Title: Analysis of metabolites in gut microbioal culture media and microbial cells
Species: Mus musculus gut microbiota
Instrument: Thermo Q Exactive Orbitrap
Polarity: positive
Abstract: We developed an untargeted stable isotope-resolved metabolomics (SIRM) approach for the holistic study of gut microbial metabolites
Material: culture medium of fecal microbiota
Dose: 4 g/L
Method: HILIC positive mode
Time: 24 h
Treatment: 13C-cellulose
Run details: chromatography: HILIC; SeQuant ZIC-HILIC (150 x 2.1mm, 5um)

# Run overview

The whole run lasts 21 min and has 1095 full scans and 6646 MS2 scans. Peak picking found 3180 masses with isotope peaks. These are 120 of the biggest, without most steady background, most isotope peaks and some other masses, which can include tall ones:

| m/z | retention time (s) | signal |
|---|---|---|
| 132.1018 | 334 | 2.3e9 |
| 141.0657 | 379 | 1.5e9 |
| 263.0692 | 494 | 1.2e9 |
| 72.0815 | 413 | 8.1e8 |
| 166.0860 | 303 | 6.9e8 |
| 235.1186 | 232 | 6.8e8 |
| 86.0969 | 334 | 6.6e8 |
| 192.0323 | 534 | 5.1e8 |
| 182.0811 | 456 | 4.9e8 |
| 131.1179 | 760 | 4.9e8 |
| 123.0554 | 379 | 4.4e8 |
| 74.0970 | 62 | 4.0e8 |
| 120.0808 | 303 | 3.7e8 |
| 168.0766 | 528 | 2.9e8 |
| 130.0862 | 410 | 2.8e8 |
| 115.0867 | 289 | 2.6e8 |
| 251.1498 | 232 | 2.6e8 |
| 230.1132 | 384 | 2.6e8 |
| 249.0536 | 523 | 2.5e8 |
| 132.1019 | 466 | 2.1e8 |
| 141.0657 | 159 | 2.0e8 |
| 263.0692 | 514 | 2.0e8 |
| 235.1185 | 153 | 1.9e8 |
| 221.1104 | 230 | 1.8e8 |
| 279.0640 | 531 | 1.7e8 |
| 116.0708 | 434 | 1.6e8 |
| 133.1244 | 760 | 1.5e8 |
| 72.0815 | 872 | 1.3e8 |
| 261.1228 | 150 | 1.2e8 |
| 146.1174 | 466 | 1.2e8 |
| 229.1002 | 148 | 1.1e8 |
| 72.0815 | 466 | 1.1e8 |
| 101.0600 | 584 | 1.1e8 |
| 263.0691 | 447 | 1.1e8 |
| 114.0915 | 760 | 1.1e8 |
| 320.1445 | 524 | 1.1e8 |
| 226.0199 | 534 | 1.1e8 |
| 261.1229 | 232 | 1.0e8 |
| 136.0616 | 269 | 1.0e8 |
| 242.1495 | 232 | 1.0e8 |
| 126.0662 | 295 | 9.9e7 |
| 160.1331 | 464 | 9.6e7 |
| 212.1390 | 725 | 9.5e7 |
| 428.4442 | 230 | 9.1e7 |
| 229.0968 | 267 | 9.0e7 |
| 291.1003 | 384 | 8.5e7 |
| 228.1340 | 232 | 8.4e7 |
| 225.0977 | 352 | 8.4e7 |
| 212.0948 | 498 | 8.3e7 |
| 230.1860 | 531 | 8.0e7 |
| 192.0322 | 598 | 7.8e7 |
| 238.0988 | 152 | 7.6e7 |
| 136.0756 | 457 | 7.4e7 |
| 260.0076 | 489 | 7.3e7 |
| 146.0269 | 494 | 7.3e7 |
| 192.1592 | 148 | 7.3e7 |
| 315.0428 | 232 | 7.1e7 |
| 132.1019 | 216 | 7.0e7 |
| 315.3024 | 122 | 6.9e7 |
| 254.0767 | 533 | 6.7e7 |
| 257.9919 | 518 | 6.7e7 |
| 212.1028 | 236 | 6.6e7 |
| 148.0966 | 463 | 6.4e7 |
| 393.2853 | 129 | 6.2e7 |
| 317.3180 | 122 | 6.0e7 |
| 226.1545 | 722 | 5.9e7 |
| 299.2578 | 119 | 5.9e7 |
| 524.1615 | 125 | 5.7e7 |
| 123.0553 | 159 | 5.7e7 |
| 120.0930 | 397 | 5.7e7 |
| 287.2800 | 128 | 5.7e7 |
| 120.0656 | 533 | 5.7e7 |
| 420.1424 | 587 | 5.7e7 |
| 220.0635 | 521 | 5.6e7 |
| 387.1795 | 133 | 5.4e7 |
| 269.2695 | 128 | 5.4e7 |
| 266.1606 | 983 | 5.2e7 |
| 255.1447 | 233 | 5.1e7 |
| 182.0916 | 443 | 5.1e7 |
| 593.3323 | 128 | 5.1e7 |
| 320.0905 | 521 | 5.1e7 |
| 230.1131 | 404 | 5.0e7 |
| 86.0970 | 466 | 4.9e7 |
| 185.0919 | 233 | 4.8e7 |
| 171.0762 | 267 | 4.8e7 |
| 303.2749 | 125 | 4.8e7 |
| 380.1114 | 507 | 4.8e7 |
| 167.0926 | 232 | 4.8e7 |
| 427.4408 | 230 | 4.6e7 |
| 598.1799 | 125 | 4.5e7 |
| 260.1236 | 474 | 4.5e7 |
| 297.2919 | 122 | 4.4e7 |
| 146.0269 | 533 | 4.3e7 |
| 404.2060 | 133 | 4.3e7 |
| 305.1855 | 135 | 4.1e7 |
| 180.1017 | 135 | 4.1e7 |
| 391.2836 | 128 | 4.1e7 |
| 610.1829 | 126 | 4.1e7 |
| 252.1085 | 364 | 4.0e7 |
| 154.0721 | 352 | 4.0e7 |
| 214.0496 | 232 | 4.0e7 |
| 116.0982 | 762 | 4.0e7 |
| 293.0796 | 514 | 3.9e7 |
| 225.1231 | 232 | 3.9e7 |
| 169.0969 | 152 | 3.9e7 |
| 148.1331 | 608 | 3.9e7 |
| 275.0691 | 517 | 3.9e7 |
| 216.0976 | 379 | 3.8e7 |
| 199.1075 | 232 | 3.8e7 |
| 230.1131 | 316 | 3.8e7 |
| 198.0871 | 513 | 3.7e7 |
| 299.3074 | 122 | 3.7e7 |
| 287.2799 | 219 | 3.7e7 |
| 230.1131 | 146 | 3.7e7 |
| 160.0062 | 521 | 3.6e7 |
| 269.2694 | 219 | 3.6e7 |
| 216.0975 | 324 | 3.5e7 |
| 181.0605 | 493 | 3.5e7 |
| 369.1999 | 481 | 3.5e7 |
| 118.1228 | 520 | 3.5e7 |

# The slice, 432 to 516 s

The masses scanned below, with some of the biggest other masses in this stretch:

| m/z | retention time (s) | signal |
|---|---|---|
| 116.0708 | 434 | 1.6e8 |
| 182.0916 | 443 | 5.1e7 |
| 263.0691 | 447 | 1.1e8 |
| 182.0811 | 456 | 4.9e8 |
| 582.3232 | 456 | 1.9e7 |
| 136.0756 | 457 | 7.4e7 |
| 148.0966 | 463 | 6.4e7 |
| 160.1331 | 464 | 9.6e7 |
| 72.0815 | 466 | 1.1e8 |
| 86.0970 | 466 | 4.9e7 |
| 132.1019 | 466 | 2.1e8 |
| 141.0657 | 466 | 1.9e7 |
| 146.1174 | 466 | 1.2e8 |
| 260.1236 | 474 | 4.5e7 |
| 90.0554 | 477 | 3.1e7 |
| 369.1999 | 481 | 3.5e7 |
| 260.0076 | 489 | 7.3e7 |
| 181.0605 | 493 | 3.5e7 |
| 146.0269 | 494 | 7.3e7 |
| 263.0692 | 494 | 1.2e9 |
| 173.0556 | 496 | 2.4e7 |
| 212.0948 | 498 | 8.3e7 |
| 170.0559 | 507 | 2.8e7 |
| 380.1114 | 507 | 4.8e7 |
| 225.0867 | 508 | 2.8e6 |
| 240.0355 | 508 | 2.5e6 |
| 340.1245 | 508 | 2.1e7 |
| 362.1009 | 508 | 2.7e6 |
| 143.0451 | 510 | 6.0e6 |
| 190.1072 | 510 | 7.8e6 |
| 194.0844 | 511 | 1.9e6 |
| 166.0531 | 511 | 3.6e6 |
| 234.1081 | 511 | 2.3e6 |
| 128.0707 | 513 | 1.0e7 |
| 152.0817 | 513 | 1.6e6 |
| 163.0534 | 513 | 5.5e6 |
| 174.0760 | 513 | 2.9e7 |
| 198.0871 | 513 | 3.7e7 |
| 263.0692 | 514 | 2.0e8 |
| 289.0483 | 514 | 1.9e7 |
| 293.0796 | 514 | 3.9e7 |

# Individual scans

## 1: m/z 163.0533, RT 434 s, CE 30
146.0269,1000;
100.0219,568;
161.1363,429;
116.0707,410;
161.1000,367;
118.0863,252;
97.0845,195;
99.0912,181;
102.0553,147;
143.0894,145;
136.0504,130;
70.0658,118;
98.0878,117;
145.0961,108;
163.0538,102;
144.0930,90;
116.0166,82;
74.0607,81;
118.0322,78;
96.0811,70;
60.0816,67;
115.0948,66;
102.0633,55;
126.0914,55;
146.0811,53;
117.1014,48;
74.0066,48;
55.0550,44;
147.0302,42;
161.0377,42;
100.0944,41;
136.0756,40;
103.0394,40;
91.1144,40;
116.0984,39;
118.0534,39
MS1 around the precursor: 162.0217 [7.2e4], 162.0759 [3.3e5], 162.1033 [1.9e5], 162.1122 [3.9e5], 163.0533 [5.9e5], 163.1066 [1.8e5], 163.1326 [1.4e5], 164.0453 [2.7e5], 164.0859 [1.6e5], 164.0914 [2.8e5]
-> C5H11N2O2S+; most likely C5H10N2O2S as [M+H]+. No structure assigned. Likely class: Carboxylic acids and derivatives.
Peak assignments:
55.0550 C4H7+
60.0816 C3H10N+
70.0658 C4H8N+
74.0066 C2H4NS+
74.0607 C3H8NO+
99.0912 C5H11N2+
100.0219 C4H6NS+
102.0553 C4H8NO2+
116.0166 C4H6NOS+
116.0707 C5H10NO2+
118.0322 C4H8NOS+
146.0269 C5H8NO2S+
163.0538 C5H11N2O2S+ precursor

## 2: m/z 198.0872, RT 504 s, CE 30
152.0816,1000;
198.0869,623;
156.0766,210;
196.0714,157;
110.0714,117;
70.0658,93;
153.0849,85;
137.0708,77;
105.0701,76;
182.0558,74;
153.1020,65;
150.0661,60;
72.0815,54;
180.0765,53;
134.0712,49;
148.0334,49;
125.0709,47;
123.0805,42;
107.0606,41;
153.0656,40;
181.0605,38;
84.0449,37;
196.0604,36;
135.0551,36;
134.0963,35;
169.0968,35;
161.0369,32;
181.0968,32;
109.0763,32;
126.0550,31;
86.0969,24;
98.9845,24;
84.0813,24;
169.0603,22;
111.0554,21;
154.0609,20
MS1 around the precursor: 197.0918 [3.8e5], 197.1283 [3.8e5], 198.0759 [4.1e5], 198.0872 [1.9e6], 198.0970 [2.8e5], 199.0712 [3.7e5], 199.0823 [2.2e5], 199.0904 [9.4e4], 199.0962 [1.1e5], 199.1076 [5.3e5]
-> C8H12N3O3+; most likely C8H11N3O3 as [M+H]+. No structure assigned. Likely class: Carboxylic acids and derivatives.
Ranked candidates for C8H11N3O3 [M+H]+:
3-(2-acetyl-1H-imidazol-5-yl)-2-aminopropanoic acid, CC(=O)c1ncc(CC(N)C(=O)O)[nH]1, p=7%
N-Acetylhistidine, CC(=O)NC(Cc1cnc[nH]1)C(=O)O, p=6%
not listed, p=87%
Peak assignments:
70.0658 C4H8N+
72.0815 C4H10N+
107.0606 C6H7N2+
110.0714 C5H8N3+
125.0709 C6H9N2O+
134.0712 C7H8N3+
137.0708 C7H9N2O+
150.0661 C7H8N3O+
152.0816 C7H10N3O+
153.0656 C7H9N2O2+
156.0766 C6H10N3O2+
180.0765 C8H10N3O2+
182.0558 C7H8N3O3+
198.0869 C8H12N3O3+ precursor

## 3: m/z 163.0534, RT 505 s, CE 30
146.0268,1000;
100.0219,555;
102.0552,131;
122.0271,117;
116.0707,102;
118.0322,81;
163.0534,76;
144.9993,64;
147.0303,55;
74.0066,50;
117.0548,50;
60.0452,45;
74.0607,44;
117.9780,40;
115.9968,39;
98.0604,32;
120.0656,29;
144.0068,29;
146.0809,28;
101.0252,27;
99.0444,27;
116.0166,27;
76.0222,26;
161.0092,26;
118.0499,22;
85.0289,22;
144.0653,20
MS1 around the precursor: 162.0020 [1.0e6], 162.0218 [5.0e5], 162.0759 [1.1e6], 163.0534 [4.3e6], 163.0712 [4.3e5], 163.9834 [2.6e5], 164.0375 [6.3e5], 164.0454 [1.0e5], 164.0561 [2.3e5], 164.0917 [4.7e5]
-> Composition C5H11N2O2S+; not identified further. Likely class: Carboxylic acids and derivatives.
Ranked candidates for C5H10N2O2S [M+H]+:
2-amino-3-(2-iminoethylsulfanyl)propanoic acid, N=CCSCC(N)C(=O)O, p=15%
NCC1NC(C(=O)O)CS1 (in silico), p=5%
not listed, p=80%
Peak assignments:
60.0452 C2H6NO+
74.0066 C2H4NS+
74.0607 C3H8NO+
100.0219 C4H6NS+
102.0552 C4H8NO2+
116.0707 C5H10NO2+
118.0322 C4H8NOS+
122.0271 C3H8NO2S+
146.0268 C5H8NO2S+
163.0534 C5H11N2O2S+ precursor

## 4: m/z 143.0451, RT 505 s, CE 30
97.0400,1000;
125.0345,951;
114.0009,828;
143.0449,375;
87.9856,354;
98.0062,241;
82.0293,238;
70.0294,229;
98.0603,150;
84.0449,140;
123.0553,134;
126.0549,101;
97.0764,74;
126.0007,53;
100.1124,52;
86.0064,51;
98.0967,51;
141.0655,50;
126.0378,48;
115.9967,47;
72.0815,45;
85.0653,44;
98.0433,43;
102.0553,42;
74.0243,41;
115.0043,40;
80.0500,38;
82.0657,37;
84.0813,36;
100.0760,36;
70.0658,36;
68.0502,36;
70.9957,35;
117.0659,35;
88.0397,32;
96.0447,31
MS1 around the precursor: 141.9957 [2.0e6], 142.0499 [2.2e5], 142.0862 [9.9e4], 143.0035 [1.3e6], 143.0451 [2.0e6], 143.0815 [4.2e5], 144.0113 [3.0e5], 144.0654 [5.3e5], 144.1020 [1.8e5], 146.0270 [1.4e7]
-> C5H7N2O3+; most likely C5H6N2O3 as [M+H]+. No structure assigned.
Peak assignments:
70.0294 C3H4NO+
74.0243 C2H4NO2+
82.0293 C4H4NO+
84.0449 C4H6NO+
97.0400 C4H5N2O+
125.0345 C5H5N2O2+
143.0449 C5H7N2O3+ precursor

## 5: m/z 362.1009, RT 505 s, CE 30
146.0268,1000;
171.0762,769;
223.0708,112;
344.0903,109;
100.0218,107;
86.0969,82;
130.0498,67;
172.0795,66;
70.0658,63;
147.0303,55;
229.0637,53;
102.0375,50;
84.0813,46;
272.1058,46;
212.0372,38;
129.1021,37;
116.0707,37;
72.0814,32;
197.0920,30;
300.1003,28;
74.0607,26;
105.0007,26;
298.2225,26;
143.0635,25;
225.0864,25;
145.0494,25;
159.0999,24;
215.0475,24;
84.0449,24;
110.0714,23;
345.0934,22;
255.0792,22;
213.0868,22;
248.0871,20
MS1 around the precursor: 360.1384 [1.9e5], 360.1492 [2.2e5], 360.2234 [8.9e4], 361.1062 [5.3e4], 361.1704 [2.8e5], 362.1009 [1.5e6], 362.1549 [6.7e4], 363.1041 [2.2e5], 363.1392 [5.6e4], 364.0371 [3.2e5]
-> C13H20N3O7S+; most likely C13H19N3O7S as [M+H]+. No structure assigned.
Peak assignments:
70.0658 C4H8N+
84.0813 C5H10N+
86.0969 C5H12N+
100.0218 C4H6NS+
102.0375 C4H8NS+
130.0498 C5H8NO3+
146.0268 C5H8NO2S+
171.0762 C7H11N2O3+
223.0708 C10H11N2O4+
229.0637 C9H13N2O3S+
272.1058 C11H18N3O3S+
344.0903 C13H18N3O6S+

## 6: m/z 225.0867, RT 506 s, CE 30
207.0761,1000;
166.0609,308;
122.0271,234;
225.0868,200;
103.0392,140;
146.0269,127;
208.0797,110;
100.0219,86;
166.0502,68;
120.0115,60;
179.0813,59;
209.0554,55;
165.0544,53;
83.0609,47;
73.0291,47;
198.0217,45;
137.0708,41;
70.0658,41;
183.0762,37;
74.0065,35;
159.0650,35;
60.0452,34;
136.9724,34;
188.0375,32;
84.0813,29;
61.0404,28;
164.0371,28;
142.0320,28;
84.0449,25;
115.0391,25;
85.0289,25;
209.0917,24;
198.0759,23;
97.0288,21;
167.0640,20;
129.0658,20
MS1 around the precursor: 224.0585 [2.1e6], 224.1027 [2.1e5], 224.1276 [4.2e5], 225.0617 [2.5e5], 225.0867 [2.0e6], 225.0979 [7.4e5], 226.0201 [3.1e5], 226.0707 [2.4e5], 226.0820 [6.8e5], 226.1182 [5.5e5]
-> Best ion formula, uncertain: C10H13N2O4+.
Peak assignments:
70.0658 C4H8N+
73.0291 C3H5O2+
83.0609 C4H7N2+
103.0392 C4H7O3+
137.0708 C7H9N2O+
165.0544 C9H9O3+
166.0502 C8H8NO3+
179.0813 C9H11N2O2+
207.0761 C10H11N2O3+
209.0554 C9H9N2O4+
225.0868 C10H13N2O4+ precursor

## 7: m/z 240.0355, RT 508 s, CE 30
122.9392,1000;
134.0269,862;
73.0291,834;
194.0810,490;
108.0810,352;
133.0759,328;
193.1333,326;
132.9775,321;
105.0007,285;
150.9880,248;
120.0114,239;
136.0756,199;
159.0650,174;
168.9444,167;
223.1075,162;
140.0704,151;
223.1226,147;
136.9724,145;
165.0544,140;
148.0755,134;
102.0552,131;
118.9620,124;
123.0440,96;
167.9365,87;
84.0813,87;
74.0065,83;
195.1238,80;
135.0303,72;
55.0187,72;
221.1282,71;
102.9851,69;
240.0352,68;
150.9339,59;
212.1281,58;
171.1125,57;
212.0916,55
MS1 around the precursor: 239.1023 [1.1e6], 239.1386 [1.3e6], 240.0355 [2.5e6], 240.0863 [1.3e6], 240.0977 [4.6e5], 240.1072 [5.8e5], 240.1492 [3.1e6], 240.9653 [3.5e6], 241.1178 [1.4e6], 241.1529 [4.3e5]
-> Unknown. The spectrum may be mixed.

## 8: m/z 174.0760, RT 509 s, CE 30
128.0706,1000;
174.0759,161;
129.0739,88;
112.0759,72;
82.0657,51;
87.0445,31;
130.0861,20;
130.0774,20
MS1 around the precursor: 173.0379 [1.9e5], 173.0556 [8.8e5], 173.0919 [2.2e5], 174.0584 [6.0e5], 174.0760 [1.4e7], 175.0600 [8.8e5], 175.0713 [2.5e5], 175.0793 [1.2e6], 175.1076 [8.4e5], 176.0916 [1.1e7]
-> C7H12NO4+; most likely C7H11NO4 as [M+H]+. No structure assigned. Likely class: Carboxylic acids and derivatives.
Peak assignments:
82.0657 C5H8N+
112.0759 C6H10NO+
128.0706 C6H10NO2+
174.0759 C7H12NO4+ precursor

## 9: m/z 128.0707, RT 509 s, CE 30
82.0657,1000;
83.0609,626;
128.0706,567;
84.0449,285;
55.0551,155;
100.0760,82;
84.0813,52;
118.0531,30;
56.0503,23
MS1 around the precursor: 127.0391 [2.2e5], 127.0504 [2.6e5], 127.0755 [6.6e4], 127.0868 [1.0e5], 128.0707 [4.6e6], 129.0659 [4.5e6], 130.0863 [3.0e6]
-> Appears at about the same time as scan 8, whose fragments include this mass, so it may be a piece formed before the scan. Going by this scan only: C6H10NO2+; most likely C6H9NO2 as [M+H]+. No structure assigned.
Ranked candidates for C6H9NO2 [M+H]+:
4-Methylene-proline, C=C1CNC(C(=O)O)C1, p=7%
2,3,4,5-tetrahydropyridine-2-carboxylic acid, O=C(O)C1CCCC=N1, p=7%
O=C(O)C1=NCCCC1, p=6%
not listed, p=80%
Peak assignments:
55.0551 C4H7+
82.0657 C5H8N+
84.0449 C4H6NO+
84.0813 C5H10N+
100.0760 C5H10NO+
128.0706 C6H10NO2+ precursor

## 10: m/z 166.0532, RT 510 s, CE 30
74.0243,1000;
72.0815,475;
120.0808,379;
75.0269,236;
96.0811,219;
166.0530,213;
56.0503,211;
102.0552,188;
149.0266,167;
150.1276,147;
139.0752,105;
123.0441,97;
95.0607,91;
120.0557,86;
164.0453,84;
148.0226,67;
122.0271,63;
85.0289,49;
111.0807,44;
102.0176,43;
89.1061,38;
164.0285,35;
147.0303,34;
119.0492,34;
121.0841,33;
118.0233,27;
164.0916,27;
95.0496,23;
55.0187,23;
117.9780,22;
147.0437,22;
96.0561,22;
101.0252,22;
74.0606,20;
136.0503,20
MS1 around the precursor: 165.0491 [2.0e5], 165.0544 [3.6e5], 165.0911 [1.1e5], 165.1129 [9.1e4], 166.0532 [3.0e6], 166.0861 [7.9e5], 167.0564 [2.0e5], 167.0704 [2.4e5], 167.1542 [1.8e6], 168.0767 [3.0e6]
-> Tentatively Methionine sulfoxide, C[S+]([O-])CCC(N)C(=O)O (C5H11NO3S, [M+H]+). Likely class: Carboxylic acids and derivatives. This scan alone may not settle the call.
Ranked candidates:
Methionine sulfoxide, C[S+]([O-])CCC(N)C(=O)O as [M+H]+, p=57%
2-amino-4-[hydroxy(methyl)sulfonio]butanoate, C[S+](O)CCC(N)C(=O)O as [M]+, p=10%
not listed, p=33%
Peak assignments:
56.0503 C3H6N+
72.0815 C4H10N+
74.0243 C2H4NO2+
85.0289 C4H5O2+
102.0552 C4H8NO2+
122.0271 C3H8NO2S+
149.0266 C5H9O3S+
166.0530 C5H12NO3S+ precursor

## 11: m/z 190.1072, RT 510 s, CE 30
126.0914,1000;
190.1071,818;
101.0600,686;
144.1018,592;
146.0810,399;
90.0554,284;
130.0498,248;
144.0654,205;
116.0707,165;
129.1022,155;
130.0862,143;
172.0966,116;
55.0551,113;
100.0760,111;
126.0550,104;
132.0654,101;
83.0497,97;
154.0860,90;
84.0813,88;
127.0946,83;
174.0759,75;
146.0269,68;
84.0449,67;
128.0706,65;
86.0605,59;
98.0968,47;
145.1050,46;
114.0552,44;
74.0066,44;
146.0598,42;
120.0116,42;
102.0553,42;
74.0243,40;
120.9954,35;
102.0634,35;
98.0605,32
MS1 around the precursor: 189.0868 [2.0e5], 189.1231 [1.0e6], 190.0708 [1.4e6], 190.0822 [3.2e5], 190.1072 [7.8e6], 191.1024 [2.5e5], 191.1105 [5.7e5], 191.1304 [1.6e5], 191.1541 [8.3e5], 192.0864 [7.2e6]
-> Composition C8H16NO4+; not identified further. Likely class: Carboxylic acids and derivatives. This scan alone may not settle the call.
Peak assignments:
55.0551 C4H7+
83.0497 C5H7O+
84.0449 C4H6NO+
84.0813 C5H10N+
86.0605 C4H8NO+
90.0554 C3H8NO2+
98.0968 C6H12N+
100.0760 C5H10NO+
101.0600 C5H9O2+
102.0553 C4H8NO2+
114.0552 C5H8NO2+
116.0707 C5H10NO2+
126.0550 C6H8NO2+
126.0914 C7H12NO+
128.0706 C6H10NO2+
130.0498 C5H8NO3+
130.0862 C6H12NO2+
132.0654 C5H10NO3+
144.0654 C6H10NO3+
144.1018 C7H14NO2+
146.0810 C6H12NO3+
154.0860 C8H12NO2+
172.0966 C8H14NO3+
174.0759 C7H12NO4+
190.1071 C8H16NO4+ precursor

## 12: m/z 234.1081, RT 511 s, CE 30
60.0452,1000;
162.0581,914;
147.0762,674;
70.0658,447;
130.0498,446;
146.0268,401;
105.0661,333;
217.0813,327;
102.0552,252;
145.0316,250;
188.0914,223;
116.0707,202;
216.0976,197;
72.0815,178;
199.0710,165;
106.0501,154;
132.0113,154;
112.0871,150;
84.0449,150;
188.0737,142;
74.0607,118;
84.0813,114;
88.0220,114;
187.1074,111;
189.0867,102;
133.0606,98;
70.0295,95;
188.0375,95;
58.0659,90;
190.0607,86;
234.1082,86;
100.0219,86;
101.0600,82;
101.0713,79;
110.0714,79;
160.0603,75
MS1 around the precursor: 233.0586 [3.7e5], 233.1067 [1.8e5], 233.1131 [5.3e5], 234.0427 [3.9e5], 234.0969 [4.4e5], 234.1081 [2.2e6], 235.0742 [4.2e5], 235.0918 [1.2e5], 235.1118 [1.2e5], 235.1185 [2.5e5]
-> C8H16N3O5+; most likely C8H15N3O5 as [M+H]+. No structure assigned. Likely class: Carboxylic acids and derivatives.
Ranked candidates for C8H15N3O5 [M+H]+:
Ser-Gln, NC(=O)CCC(NC(=O)C(N)CO)C(=O)O, p=10%
not listed, p=90%
Peak assignments:
58.0659 C3H8N+
60.0452 C2H6NO+
70.0295 C3H4NO+
70.0658 C4H8N+
72.0815 C4H10N+
74.0607 C3H8NO+
84.0449 C4H6NO+
84.0813 C5H10N+
101.0600 C5H9O2+
101.0713 C4H9N2O+
102.0552 C4H8NO2+
105.0661 C3H9N2O2+
106.0501 C3H8NO3+
110.0714 C5H8N3+
112.0871 C5H10N3+
116.0707 C5H10NO2+
130.0498 C5H8NO3+
133.0606 C4H9N2O3+
147.0762 C5H11N2O3+
160.0603 C6H10NO4+
189.0867 C7H13N2O4+
199.0710 C8H11N2O4+
216.0976 C8H14N3O4+
217.0813 C8H13N2O5+
234.1082 C8H16N3O5+ precursor

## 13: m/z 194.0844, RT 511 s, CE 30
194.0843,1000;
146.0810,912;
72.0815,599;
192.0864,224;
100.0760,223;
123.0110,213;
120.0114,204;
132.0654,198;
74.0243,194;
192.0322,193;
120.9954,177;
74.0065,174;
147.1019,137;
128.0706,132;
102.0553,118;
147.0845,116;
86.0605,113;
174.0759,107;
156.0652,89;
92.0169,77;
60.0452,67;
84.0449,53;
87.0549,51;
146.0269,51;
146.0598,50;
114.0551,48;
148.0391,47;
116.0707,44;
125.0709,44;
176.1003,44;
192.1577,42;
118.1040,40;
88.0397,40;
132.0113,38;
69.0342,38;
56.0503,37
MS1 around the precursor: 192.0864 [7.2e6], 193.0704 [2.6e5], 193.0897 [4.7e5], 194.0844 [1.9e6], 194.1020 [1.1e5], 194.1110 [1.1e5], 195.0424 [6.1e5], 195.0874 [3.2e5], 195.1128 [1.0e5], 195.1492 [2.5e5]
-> Best ion formula, uncertain: C7H16NO3S+. This spectrum alone may not be enough to confirm it.
Peak assignments:
56.0503 C3H6N+
60.0452 C2H6NO+
69.0342 C4H5O+
72.0815 C4H10N+
74.0065 C2H4NS+
74.0243 C2H4NO2+
84.0449 C4H6NO+
86.0605 C4H8NO+
88.0397 C3H6NO2+
92.0169 C2H6NOS+
100.0760 C5H10NO+
102.0553 C4H8NO2+
114.0551 C5H8NO2+
116.0707 C5H10NO2+
120.0114 C3H6NO2S+
120.9954 C3H5O3S+
123.0110 C3H7O3S+
128.0706 C6H10NO2+
132.0113 C4H6NO2S+
132.0654 C5H10NO3+
146.0269 C5H8NO2S+
146.0810 C6H12NO3+
147.1019 C7H15O3+
194.0843 C7H16NO3S+ precursor

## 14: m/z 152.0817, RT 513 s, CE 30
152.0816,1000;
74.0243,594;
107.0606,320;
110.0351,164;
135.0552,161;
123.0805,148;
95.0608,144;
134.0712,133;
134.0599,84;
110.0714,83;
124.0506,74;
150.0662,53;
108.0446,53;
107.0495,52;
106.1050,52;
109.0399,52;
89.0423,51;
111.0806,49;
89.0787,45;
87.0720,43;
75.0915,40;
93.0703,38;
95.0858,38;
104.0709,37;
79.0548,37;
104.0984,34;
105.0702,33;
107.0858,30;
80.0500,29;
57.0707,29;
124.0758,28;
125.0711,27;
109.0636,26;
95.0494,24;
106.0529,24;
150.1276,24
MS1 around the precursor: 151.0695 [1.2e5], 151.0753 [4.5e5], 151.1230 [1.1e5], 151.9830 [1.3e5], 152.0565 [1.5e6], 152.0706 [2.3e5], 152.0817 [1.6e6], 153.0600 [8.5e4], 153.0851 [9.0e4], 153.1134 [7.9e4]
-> Comes out with scan 2, whose fragments include this mass, so it may be a piece formed before the scan. From this scan alone: Composition C7H10N3O+; not identified further. The spectrum may be mixed.
Peak assignments:
57.0707 C4H9+
79.0548 C6H7+
80.0500 C5H6N+
95.0494 C6H7O+
95.0608 C5H7N2+
107.0606 C6H7N2+
108.0446 C6H6NO+
109.0399 C5H5N2O+
110.0351 C4H4N3O+
110.0714 C5H8N3+
124.0506 C5H6N3O+
125.0711 C6H9N2O+
134.0712 C7H8N3+
135.0552 C7H7N2O+
152.0816 C7H10N3O+ precursor

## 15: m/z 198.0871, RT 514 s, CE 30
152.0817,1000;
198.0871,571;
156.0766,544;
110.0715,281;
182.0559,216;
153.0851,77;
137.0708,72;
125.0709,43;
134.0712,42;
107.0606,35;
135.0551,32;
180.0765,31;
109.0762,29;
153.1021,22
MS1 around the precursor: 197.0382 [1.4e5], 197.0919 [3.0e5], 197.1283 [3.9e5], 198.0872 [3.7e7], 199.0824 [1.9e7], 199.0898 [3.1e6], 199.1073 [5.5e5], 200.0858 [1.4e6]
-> C8H12N3O3+; most likely C8H11N3O3 as [M+H]+. No structure assigned. Likely class: Carboxylic acids and derivatives.
Ranked candidates for C8H11N3O3 [M+H]+:
3-(2-acetyl-1H-imidazol-5-yl)-2-aminopropanoic acid, CC(=O)c1ncc(CC(N)C(=O)O)[nH]1, p=7%
N-Acetylhistidine, CC(=O)NC(Cc1cnc[nH]1)C(=O)O, p=6%
not listed, p=87%
Peak assignments:
110.0715 C5H8N3+
125.0709 C6H9N2O+
134.0712 C7H8N3+
137.0708 C7H9N2O+
152.0817 C7H10N3O+
156.0766 C6H10N3O2+
182.0559 C7H8N3O3+
198.0871 C8H12N3O3+ precursor

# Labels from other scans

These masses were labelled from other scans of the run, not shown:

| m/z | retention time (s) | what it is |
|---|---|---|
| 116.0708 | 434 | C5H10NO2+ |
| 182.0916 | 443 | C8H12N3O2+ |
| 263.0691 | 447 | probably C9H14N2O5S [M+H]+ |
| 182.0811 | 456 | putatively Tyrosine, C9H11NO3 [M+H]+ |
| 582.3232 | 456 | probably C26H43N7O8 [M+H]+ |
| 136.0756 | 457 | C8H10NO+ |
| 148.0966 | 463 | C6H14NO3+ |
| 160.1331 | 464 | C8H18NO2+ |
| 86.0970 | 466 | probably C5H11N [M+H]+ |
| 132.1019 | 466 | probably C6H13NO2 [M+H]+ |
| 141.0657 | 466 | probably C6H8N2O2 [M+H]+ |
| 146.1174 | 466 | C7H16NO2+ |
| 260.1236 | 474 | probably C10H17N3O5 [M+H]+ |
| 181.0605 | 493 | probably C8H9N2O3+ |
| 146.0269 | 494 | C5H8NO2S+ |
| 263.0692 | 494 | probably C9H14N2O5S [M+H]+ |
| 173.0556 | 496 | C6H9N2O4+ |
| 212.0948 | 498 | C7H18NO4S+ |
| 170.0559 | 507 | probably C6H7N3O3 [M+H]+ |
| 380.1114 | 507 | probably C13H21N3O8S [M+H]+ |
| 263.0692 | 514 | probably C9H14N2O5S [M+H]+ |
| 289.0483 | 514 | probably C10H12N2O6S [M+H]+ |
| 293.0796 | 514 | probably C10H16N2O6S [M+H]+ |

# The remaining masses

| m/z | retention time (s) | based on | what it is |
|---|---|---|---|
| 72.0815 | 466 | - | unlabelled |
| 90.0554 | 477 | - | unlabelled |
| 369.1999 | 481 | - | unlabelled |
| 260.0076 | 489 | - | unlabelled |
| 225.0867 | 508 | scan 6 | tentatively C10H13N2O4+ |
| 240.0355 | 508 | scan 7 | unlabelled |
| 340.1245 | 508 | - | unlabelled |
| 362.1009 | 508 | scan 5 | probably C13H19N3O7S [M+H]+ |
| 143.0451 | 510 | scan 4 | probably C5H6N2O3 [M+H]+ |
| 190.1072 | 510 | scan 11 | probably C8H16NO4+ |
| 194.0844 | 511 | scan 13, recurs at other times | tentatively C7H16NO3S+ (perhaps background, or a peak's tail) |
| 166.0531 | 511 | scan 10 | tentatively Methionine sulfoxide, C5H11NO3S [M+H]+ |
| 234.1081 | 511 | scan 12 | probably C8H15N3O5 [M+H]+ |
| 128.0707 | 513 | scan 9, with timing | C6H10NO2+, probably an in-source fragment of the molecule that gives 174.0760 (C7H11NO4) |
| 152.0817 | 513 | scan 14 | C7H10N3O+ (the spectrum may be mixed) |
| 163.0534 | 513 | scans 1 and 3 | probably C5H10N2O2S [M+H]+ |
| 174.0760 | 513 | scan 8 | probably C7H11NO4 [M+H]+ |
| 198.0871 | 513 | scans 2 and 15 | probably C8H11N3O3 [M+H]+ |

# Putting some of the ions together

- At 513 s, 2 masses probably come from one molecule, C7H11NO4: 174.0760 [M+H]+ and 128.0707 fragment.